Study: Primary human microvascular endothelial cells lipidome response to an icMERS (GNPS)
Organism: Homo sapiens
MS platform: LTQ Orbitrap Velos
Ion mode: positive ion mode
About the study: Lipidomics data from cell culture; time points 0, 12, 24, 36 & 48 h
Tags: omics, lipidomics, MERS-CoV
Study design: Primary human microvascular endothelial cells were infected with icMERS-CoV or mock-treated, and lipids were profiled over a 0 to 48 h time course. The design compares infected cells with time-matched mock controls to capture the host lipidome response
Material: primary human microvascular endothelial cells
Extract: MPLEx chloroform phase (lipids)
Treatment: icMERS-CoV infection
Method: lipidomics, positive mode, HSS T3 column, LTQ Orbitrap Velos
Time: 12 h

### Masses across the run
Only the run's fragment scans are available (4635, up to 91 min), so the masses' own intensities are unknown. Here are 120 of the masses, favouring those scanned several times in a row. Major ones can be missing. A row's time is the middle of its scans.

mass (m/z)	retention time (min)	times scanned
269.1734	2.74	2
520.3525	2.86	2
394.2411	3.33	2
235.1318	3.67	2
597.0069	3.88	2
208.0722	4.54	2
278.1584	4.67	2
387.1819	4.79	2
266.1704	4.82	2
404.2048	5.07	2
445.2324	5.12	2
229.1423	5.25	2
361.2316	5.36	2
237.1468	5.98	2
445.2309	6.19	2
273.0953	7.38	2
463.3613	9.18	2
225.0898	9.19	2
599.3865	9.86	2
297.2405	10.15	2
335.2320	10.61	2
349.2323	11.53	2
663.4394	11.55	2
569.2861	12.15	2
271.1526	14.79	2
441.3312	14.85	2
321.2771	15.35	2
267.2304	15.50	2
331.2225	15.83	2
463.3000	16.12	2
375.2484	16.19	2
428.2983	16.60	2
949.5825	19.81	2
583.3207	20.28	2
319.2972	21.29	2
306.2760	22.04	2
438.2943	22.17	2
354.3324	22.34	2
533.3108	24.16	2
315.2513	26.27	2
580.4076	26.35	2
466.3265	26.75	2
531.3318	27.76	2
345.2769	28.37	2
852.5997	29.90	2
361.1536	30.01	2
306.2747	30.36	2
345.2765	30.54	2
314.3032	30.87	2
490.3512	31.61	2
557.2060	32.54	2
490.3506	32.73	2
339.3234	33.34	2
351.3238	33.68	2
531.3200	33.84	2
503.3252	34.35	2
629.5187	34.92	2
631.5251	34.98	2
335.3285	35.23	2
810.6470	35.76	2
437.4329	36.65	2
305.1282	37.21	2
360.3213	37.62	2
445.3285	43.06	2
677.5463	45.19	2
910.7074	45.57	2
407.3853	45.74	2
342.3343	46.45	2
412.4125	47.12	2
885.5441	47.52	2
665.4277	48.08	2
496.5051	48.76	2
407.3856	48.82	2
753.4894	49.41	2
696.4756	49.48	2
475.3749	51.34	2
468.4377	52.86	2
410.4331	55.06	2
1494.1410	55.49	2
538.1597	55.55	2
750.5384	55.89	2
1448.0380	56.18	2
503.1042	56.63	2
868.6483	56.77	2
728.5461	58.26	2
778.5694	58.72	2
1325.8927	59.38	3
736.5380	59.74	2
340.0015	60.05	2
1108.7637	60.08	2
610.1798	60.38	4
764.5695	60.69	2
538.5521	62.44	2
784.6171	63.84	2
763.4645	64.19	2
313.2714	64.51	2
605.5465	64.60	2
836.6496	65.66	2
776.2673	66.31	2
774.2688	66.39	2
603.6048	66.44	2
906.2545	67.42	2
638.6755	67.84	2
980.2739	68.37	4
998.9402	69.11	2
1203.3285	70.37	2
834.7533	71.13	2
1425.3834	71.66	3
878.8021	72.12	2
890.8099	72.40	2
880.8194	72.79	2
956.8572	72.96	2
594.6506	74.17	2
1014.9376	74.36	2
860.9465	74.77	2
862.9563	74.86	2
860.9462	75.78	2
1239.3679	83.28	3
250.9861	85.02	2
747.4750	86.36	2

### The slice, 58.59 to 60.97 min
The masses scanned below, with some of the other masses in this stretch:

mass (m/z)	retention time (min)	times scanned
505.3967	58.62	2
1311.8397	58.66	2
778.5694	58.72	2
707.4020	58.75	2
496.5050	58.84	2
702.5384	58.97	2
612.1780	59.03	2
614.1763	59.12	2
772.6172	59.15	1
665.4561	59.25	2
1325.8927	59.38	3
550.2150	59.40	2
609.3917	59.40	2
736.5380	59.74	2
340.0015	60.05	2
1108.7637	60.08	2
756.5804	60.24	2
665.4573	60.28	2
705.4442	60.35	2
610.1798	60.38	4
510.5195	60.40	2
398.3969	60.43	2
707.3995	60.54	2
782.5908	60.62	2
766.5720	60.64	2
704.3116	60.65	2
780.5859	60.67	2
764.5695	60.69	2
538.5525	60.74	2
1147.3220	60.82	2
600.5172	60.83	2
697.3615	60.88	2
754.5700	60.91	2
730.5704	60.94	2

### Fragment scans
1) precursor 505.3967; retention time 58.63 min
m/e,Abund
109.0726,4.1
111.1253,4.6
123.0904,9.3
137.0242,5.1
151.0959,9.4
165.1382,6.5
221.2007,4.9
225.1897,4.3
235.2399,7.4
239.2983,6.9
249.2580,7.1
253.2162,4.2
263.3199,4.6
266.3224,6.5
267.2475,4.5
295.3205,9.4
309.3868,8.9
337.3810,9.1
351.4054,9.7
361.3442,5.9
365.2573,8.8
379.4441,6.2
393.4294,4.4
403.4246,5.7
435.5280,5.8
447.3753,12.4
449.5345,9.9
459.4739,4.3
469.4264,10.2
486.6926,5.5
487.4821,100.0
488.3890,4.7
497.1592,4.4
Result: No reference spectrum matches. No formula scored well. Low-mass fragments fit 165.1382 C10H17N2+, 151.0959 C6H15O4+, 123.0904 C7H11N2+.

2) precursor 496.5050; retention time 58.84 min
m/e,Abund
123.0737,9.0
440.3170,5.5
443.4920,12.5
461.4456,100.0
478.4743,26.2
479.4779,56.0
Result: Best ion formula, uncertain: C32H66NO2+. A better scan would help confirm this.

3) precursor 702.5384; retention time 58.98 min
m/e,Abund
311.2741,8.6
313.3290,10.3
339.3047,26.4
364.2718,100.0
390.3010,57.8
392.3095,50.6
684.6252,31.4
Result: Best ion formula, uncertain: C39H77NO7P+. A better scan would help confirm this.

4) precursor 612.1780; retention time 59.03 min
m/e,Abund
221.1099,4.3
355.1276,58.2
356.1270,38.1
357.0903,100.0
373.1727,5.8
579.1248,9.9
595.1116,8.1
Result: Reads as siloxane background ion. A better scan would help confirm this. Estimated probability 0.93.

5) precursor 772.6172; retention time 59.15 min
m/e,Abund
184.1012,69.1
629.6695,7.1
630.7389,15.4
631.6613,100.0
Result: Likely the lipid PC O-36:2 (C44H86NO7P, [M+H]+). A better scan would help confirm this. Estimated probability 0.76.

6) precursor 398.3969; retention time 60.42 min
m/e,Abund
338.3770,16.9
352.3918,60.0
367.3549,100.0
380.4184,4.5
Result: Ion C25H52NO2+, likely [M+H]+ of C25H51NO2; structure open. Estimated probability 0.94.
Structure candidates for C25H51NO2 [M+H]+, most likely first: 0.10 CCCCCCCCCCCCCCCCCCCCCC(=O)N(C)CCO (in silico); 0.90 something else
Peaks: m/z 338.3770 C23H48N+ (loss of C2H4O2); m/z 352.3918 C24H50N+ (loss of CH2O2); m/z 367.3549 C24H47O2+ (loss of CH5N)

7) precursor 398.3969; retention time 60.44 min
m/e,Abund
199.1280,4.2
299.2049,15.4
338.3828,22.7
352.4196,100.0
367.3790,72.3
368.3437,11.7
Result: Best ion formula, uncertain: C25H52NO2+.

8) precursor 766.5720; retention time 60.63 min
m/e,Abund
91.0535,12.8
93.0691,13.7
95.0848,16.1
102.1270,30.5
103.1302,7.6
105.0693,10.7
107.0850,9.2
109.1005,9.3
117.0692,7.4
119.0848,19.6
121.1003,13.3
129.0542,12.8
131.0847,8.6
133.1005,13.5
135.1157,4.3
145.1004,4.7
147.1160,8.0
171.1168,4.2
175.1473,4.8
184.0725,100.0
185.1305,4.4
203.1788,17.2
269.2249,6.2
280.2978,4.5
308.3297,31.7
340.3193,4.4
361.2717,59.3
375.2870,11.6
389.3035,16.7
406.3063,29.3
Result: [M+H]+ of PC O-36:5, C44H80NO7P (rule-based lipid annotation).
Peaks: m/z 91.0535 C7H7+; m/z 93.0691 C7H9+; m/z 95.0848 C7H11+; m/z 102.1270 C6H16N+; m/z 105.0693 C8H9+; m/z 107.0850 C8H11+; m/z 109.1005 C8H13+; m/z 117.0692 C9H9+; m/z 119.0848 C9H11+; m/z 121.1003 C9H13+; m/z 129.0542 C6H9O3+; m/z 131.0847 C10H11+; m/z 133.1005 C10H13+; m/z 135.1157 C10H15+; m/z 145.1004 C11H13+; m/z 147.1160 C11H15+; m/z 171.1168 C13H15+; m/z 175.1473 C13H19+; m/z 184.0725 C5H15NO4P+; m/z 203.1788 C15H23+; m/z 269.2249 C20H29+; m/z 280.2978 C19H38N+; m/z 308.3297 C21H42N+; m/z 340.3193 C21H42NO2+; m/z 361.2717 C23H37O3+; m/z 375.2870 C24H39O3+; m/z 389.3035 C25H41O3+; m/z 406.3063 C21H45NO4P+

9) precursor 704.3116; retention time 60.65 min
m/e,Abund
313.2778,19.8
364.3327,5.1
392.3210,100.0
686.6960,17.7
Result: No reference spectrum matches. Formula candidates: C39H50N3O5S2+ 0.09.

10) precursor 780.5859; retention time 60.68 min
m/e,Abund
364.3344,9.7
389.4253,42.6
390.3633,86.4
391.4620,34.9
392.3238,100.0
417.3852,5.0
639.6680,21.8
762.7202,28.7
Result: Best ion formula, uncertain: C45H83NO7P+.

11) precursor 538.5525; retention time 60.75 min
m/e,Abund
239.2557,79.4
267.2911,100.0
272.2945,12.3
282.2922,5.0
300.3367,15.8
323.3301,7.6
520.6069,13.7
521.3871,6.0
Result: Ion C35H72NO2+, likely [M+H]+ of C35H71NO2; structure open. A better scan would help confirm this. Estimated probability 0.72.
Peaks: m/z 272.2945 C17H38NO+; m/z 323.3301 C22H43O+

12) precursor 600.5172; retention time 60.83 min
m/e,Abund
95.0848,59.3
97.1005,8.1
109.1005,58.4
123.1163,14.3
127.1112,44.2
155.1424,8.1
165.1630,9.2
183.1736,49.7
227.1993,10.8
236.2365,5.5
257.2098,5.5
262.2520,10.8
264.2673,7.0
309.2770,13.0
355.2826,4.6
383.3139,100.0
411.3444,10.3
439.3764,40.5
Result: Level 3: TG 32:0 | C35H66O6 | [M+NH4]+.
Peaks: m/z 95.0848 C7H11+; m/z 97.1005 C7H13+; m/z 109.1005 C8H13+; m/z 123.1163 C9H15+; m/z 127.1112 C8H15O+; m/z 155.1424 C10H19O+; m/z 165.1630 C12H21+; m/z 183.1736 C12H23O+; m/z 227.1993 C14H27O2+; m/z 236.2365 C16H30N+; m/z 257.2098 C15H29O3+; m/z 262.2520 C18H32N+; m/z 264.2673 C18H34N+; m/z 309.2770 C20H37O2+; m/z 355.2826 C21H39O4+; m/z 383.3139 C23H43O4+; m/z 411.3444 C25H47O4+ (loss of C10H23NO2); m/z 439.3764 C27H51O4+ (loss of C8H19NO2)

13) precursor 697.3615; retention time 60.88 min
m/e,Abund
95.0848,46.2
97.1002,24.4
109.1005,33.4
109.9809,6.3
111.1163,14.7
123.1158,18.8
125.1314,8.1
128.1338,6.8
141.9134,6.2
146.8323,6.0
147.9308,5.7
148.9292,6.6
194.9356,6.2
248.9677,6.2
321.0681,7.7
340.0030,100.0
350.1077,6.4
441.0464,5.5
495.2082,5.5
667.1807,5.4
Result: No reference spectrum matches. No formula scored well. Low-mass fragments fit 125.1314 C9H17+, 123.1158 C9H15+, 111.1163 C8H15+, 109.1005 C8H13+, 97.1002 C7H13+, 95.0848 C7H11+.

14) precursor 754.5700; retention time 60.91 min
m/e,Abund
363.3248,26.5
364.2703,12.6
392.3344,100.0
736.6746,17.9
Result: Best ion formula, uncertain: C43H81NO7P+. A better scan would help confirm this.

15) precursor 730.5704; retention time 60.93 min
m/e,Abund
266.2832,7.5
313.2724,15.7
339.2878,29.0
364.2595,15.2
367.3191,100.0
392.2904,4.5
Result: Composition C41H81NO7P+; not identified further. Estimated probability 0.99.
Peaks: m/z 266.2832 C18H36N+; m/z 313.2724 C19H37O3+; m/z 339.2878 C21H39O3+; m/z 364.2595 C18H39NO4P+; m/z 367.3191 C23H43O3+; m/z 392.2904 C20H43NO4P+

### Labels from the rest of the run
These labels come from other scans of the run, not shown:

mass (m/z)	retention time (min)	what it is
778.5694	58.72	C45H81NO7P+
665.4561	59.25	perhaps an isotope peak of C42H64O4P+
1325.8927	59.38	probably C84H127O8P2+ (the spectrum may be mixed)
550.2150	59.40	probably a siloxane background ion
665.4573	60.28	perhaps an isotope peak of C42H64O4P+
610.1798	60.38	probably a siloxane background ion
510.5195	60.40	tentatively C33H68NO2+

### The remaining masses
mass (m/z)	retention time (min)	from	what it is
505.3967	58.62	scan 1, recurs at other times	unknown (perhaps background, or a peak's tail)
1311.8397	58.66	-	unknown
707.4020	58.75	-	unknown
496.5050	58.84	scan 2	tentatively C32H66NO2+
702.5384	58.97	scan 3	tentatively C39H77NO7P+
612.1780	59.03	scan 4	probably a siloxane background ion
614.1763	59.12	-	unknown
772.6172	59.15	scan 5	likely PC O-36:2, C44H86NO7P [M+H]+
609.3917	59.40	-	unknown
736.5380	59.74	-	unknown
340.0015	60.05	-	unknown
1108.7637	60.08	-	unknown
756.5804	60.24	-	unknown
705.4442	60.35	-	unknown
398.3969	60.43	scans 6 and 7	probably C25H51NO2 [M+H]+
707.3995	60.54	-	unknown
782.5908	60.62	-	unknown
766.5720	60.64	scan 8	PC O-36:5, C44H80NO7P [M+H]+
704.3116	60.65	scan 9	unknown
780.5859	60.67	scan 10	tentatively C45H83NO7P+
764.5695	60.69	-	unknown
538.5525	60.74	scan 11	probably C35H71NO2 [M+H]+
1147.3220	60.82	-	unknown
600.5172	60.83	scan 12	TG 32:0, C35H66O6 [M+NH4]+
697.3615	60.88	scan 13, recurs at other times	unknown (perhaps background, or a peak's tail)
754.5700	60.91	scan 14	tentatively C43H81NO7P+
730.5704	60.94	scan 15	C41H81NO7P+